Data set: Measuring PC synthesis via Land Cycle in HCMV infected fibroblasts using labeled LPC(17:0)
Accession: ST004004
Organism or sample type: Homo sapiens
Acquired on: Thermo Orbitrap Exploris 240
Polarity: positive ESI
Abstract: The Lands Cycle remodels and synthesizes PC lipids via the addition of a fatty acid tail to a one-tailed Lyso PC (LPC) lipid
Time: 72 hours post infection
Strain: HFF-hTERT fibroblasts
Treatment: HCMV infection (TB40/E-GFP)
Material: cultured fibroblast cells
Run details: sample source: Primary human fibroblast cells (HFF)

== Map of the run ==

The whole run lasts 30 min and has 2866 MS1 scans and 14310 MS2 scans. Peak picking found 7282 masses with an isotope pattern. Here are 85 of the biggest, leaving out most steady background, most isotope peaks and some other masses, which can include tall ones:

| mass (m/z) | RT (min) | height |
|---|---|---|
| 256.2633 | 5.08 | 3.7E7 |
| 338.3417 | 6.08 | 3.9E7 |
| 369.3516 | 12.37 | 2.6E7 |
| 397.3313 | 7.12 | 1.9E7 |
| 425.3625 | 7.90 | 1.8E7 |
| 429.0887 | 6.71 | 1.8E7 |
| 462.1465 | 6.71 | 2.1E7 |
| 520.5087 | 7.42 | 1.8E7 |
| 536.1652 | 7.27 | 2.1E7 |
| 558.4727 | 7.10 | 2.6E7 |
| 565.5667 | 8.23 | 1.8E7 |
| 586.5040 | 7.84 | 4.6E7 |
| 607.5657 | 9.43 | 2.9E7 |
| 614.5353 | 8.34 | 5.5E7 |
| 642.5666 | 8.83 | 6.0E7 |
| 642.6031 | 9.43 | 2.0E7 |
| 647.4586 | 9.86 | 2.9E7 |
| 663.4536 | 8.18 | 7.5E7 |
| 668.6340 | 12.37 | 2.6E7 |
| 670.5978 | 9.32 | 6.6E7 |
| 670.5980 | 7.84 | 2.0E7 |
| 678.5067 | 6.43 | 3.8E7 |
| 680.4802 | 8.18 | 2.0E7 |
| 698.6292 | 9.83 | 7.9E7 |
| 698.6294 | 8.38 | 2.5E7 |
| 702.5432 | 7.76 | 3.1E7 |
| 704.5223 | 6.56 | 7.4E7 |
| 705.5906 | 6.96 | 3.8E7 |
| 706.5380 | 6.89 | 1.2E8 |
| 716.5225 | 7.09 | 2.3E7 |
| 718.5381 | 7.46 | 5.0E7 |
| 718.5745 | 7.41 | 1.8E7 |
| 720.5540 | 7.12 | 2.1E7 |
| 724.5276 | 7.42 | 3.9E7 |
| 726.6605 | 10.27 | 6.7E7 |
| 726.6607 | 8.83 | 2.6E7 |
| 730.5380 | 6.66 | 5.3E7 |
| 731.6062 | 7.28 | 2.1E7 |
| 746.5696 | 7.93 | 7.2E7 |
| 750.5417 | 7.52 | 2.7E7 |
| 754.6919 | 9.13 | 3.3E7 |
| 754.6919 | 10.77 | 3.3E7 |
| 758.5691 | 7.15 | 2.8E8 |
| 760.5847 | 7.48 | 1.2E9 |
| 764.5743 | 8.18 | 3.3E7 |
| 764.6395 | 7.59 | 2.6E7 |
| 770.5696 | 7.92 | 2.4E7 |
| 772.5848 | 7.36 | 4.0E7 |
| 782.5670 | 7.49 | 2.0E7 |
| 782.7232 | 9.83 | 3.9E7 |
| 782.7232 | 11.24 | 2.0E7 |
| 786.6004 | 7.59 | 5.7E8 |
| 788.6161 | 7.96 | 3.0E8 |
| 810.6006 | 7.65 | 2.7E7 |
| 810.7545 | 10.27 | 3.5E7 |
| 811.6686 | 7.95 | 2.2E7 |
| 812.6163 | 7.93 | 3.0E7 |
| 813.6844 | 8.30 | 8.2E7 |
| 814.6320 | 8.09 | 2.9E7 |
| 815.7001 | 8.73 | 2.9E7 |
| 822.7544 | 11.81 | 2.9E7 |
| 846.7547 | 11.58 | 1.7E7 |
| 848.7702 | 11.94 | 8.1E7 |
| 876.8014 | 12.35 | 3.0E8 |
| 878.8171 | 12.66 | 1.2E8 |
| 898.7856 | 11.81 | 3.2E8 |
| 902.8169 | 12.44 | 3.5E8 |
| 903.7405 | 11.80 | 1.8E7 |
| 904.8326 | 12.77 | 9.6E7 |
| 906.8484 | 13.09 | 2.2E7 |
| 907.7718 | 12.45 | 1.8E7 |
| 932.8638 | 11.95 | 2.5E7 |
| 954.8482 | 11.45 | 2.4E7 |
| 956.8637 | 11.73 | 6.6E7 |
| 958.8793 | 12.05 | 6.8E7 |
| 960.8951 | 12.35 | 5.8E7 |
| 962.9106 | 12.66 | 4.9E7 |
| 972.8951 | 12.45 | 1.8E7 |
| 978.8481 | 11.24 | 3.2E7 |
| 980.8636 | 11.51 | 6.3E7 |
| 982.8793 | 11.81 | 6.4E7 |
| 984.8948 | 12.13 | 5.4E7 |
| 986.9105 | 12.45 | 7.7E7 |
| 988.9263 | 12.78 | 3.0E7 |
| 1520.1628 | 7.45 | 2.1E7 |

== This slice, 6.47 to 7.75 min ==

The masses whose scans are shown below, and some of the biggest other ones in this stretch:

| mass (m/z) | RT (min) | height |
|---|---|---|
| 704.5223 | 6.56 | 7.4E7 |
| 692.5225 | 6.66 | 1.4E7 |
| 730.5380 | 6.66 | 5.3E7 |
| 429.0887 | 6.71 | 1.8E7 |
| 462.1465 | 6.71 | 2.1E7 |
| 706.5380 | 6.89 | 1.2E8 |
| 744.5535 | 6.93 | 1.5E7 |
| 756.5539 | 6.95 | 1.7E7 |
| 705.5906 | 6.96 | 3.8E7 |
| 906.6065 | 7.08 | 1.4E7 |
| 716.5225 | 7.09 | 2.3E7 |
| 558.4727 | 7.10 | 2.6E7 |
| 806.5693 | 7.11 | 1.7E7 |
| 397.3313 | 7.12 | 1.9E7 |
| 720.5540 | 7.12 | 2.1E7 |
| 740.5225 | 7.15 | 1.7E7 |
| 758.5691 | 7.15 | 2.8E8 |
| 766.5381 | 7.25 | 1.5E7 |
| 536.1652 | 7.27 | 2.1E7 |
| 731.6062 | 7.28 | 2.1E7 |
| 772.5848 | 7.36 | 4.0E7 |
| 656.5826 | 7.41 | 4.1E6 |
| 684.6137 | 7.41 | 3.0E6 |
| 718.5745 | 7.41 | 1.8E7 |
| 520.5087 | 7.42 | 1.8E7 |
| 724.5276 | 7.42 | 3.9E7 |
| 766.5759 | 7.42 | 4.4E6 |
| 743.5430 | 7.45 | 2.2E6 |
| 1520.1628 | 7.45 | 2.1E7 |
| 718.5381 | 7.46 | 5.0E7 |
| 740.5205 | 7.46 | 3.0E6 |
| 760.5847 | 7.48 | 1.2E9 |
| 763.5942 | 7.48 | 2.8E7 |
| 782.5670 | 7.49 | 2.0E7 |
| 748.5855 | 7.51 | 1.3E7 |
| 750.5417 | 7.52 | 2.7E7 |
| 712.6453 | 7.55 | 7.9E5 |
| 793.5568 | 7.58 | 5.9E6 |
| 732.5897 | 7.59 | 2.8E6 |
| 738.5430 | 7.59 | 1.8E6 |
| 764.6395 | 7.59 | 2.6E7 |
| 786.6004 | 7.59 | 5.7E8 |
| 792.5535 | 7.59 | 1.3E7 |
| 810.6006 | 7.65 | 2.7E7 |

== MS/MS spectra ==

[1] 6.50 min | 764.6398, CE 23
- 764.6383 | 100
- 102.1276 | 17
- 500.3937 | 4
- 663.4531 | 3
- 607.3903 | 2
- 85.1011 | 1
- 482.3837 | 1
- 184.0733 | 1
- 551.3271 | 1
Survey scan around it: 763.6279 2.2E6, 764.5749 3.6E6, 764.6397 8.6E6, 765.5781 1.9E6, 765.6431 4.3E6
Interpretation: Not annotated.

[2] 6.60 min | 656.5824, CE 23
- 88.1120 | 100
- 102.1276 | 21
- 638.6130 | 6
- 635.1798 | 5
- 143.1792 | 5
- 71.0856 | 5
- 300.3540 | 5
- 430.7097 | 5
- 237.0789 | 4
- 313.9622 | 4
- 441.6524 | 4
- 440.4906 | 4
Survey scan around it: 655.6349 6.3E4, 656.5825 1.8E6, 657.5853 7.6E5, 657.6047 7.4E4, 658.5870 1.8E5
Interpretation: Best ion formula, uncertain: C39H78NO6+.
Peak assignments:
143.1792 C10H23+
71.0856 C5H11+

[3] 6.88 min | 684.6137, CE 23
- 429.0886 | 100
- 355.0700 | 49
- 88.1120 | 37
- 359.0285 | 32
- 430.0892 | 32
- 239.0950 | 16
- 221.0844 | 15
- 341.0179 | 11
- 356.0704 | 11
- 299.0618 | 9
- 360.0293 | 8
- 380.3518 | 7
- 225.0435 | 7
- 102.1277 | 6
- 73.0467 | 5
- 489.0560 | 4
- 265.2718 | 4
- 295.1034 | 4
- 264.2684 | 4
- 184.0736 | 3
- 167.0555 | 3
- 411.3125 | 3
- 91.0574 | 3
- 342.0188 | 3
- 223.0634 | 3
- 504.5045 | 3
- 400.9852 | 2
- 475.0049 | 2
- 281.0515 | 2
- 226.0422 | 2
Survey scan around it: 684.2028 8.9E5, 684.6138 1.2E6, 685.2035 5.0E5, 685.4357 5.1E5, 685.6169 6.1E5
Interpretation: Reads as siloxane background ion. The spectrum may be mixed.

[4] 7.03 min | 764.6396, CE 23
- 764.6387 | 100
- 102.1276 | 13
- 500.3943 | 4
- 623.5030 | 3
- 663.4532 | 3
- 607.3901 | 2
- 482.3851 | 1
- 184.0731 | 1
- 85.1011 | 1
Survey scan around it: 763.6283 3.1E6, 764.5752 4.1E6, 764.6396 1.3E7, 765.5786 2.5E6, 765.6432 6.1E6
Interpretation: Best ion formula, uncertain: C46H86NO7+. This spectrum alone may not be enough to confirm it.
Peak assignments:
764.6387 precursor
500.3943 C28H54NO6+
482.3851 C28H52NO5+
85.1011 C6H13+

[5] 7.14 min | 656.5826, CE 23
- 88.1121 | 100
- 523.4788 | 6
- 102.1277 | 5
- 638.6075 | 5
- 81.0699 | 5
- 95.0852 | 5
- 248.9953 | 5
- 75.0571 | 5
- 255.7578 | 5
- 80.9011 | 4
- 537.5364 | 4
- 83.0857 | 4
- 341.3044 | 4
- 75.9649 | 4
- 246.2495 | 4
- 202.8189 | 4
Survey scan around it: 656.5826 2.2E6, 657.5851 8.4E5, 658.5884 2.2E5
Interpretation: Ion formula C39H78NO6+; adduct and structure open. A better scan would help confirm this.
Peak assignments:
341.3044 C21H41O3+
95.0852 C7H11+
83.0857 C6H11+
81.0699 C6H9+

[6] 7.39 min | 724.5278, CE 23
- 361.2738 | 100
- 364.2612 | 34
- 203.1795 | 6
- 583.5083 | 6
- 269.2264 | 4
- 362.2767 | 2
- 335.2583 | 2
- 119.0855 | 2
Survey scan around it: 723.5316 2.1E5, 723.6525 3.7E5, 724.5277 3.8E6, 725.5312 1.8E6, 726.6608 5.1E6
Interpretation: C41H75NO7P+; most likely C41H74NO7P as [M+H]+. No structure assigned. Likely class: Glycerophospholipids.
Peak assignments:
583.5083 C39H67O3+ (loss of C2H8NO4P)
364.2612 C18H39NO4P+
361.2738 C23H37O3+
269.2264 C20H29+
203.1795 C15H23+

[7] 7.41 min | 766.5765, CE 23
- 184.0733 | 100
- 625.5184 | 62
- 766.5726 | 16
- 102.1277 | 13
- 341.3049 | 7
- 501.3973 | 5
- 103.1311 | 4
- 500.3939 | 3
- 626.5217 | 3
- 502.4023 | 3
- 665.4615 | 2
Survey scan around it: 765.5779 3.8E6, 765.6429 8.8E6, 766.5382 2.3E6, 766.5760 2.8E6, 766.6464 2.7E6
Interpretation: Ion formula C44H81NO7P+; adduct and structure open. Likely class: Glycerophospholipids.
Peak assignments:
766.5726 precursor
625.5184 C41H69O4+
341.3049 C21H41O3+
184.0733 C5H15NO4P+
102.1277 C6H16N+

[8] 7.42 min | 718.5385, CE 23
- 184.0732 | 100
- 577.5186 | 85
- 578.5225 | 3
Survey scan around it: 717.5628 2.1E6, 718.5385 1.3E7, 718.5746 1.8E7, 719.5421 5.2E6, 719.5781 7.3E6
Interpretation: Ion formula C39H77NO8P+; adduct and structure open.
Peak assignments:
577.5186 C37H69O4+ (loss of C2H8NO4P)
184.0732 C5H15NO4P+

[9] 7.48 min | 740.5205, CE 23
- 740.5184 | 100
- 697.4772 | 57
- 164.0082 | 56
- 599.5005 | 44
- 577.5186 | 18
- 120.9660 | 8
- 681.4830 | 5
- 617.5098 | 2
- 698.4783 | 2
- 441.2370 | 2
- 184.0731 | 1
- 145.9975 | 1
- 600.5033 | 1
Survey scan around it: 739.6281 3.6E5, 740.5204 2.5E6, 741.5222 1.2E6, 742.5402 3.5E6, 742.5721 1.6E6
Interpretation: Probably PE 34:1, C39H76NO8P, as [M+Na]+. This ion alone may not settle the call.
Peak assignments:
740.5184 precursor
697.4772 C37H71NaO8P+ (loss of C2H5N)
599.5005 C37H68NaO4+ (loss of C2H8NO4P)
577.5186 C37H69O4+ (loss of C2H7NNaO4P)
164.0082 C2H8NNaO4P+

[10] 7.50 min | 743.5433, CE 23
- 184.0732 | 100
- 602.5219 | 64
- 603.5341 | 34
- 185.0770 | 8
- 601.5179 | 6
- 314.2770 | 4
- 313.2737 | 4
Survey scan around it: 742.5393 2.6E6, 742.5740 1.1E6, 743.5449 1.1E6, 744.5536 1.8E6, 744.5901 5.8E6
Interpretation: Best ion formula, uncertain: C41H77NO8P+. The selected precursor is its M+1 isotope peak.

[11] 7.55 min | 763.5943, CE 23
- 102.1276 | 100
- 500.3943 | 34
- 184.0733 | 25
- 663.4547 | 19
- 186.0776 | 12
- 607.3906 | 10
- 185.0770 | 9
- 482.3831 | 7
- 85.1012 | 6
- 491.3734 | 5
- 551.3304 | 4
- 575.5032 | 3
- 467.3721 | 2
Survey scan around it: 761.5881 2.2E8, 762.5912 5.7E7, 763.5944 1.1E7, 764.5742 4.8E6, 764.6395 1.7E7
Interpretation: Best ion formula, uncertain: C41H84N2O8P+. This ion alone may not settle the call.
Peak assignments:
482.3831 C28H52NO5+
184.0733 C5H15NO4P+
102.1276 C6H16N+
85.1012 C6H13+

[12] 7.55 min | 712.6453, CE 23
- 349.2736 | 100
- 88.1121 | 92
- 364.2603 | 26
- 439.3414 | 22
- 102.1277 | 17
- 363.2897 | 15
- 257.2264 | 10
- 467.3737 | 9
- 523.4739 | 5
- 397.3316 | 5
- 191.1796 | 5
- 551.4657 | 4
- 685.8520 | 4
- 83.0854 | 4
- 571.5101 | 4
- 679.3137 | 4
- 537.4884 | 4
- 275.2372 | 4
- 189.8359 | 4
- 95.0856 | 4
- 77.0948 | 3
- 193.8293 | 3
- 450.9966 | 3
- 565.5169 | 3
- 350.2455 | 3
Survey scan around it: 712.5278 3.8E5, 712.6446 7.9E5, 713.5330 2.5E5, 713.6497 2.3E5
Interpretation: Best ion formula, uncertain: C43H86NO6+. Likely class: Glycerolipids.
Peak assignments:
397.3316 C24H45O4+
364.2603 C22H36O4+•
363.2897 C23H39O3+
349.2736 C22H37O3+
257.2264 C19H29+
191.1796 C14H23+

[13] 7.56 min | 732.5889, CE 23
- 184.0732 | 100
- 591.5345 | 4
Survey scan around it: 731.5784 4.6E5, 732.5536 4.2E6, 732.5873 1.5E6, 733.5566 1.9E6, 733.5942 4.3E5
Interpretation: [M+H]+ of PC O-33:1, C41H82NO7P.
Peak assignments:
591.5345 C38H71O4+
184.0732 C5H15NO4P+

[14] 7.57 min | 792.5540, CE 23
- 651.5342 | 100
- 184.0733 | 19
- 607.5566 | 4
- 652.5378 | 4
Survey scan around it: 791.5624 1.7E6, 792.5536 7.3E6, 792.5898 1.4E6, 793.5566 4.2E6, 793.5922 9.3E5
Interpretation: Ion formula C45H79NO8P+; adduct and structure open.
Peak assignments:
651.5342 C43H71O4+ (loss of C2H8NO4P)
184.0733 C5H15NO4P+

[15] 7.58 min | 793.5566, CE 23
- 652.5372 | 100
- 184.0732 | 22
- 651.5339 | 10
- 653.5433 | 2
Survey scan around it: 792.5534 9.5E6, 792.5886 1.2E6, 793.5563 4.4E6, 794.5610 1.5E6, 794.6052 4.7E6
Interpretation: Ion formula C45H79NO8P+; adduct and structure open. The selected precursor is its M+1 isotope peak.

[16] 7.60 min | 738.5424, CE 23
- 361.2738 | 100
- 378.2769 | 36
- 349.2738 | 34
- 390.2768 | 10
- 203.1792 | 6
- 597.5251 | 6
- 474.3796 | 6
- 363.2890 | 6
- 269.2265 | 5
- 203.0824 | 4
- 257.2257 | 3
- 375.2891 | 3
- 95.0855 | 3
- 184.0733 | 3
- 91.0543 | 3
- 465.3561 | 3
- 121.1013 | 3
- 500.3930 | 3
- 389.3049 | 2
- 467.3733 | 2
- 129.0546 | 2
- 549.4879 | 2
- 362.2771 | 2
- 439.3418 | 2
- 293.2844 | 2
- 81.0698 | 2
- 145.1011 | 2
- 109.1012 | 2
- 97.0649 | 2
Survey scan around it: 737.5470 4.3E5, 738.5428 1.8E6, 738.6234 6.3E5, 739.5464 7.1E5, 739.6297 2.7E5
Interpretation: Best ion formula, uncertain: C42H77NO7P+.
Peak assignments:
597.5251 C40H69O3+ (loss of C2H8NO4P)
390.2768 C20H41NO4P+
378.2769 C19H41NO4P+
363.2890 C23H39O3+
361.2738 C23H37O3+
349.2738 C22H37O3+
269.2265 C20H29+
203.1792 C15H23+
203.0824 C9H16O3P+

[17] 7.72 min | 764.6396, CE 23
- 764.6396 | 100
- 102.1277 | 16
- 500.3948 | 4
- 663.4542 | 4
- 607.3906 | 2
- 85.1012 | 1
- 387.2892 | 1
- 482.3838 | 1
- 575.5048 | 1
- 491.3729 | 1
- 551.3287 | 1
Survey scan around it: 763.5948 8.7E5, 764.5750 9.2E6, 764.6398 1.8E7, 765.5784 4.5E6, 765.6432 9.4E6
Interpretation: Unassigned.

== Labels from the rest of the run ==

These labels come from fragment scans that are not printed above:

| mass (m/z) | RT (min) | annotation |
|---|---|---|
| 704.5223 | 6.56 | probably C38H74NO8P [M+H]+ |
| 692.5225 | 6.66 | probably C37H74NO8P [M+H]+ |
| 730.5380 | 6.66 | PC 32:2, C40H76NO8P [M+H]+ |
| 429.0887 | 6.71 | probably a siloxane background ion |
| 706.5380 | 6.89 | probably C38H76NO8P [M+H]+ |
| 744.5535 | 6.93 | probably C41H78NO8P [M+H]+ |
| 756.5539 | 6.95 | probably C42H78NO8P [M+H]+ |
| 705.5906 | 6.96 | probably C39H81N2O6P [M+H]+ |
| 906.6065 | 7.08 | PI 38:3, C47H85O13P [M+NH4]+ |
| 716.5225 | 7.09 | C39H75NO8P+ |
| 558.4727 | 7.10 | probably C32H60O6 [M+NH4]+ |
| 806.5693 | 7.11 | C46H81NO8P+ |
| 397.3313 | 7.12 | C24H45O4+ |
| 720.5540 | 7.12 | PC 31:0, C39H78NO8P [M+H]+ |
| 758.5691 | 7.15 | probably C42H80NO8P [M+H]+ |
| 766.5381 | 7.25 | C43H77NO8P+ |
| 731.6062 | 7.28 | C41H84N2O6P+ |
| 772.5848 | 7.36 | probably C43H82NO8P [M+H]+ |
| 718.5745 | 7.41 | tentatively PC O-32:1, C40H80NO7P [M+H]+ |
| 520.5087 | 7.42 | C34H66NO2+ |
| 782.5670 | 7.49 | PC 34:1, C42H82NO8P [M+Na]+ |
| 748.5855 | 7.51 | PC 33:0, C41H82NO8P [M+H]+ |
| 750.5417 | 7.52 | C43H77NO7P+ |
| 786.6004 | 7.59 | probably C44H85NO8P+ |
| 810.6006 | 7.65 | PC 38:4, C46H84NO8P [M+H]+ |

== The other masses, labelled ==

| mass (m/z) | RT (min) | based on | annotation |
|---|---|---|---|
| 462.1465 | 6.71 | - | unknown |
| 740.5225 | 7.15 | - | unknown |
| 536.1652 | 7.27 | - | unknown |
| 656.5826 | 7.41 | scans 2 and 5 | tentatively C39H78NO6+ |
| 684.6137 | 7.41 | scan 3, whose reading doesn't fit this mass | unknown |
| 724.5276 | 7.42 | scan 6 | probably C41H74NO7P [M+H]+ |
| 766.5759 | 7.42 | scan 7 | C44H81NO7P+ |
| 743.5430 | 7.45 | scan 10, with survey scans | probably an isotope peak of 742.5389 |
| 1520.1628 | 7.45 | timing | probably [2M+H]+ of the molecule that gives 782.5670 (PC 34:1) |
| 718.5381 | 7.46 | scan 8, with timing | probably [M+H]+ of the molecule that gives 740.5205 (likely PE 34:1) |
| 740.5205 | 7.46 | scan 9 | likely PE 34:1, C39H76NO8P [M+Na]+ |
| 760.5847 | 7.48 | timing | probably [M+H]+ of the molecule that gives 782.5670 (PC 34:1) |
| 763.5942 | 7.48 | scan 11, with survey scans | probably an isotope peak of 760.5847, and not the ion that its scan alone suggests |
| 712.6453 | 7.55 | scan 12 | tentatively C43H86NO6+ |
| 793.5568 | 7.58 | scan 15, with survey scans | probably an isotope peak of 792.5535 |
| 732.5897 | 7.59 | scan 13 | PC O-33:1, C41H82NO7P [M+H]+ |
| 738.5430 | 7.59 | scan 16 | tentatively C42H77NO7P+ |
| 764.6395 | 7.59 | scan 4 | tentatively C46H86NO7+ |
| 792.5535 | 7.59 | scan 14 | C45H79NO8P+ |

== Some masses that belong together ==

- At 7.46 min, 2 masses probably come from one molecule, likely PE 34:1 (C39H76NO8P): 740.5205 [M+Na]+ and 718.5381 [M+H]+.
- At 7.49 min, 3 masses probably come from one molecule, PC 34:1 (C42H82NO8P): 782.5670 [M+Na]+, 760.5847 [M+H]+ and 1520.1628 [2M+H]+.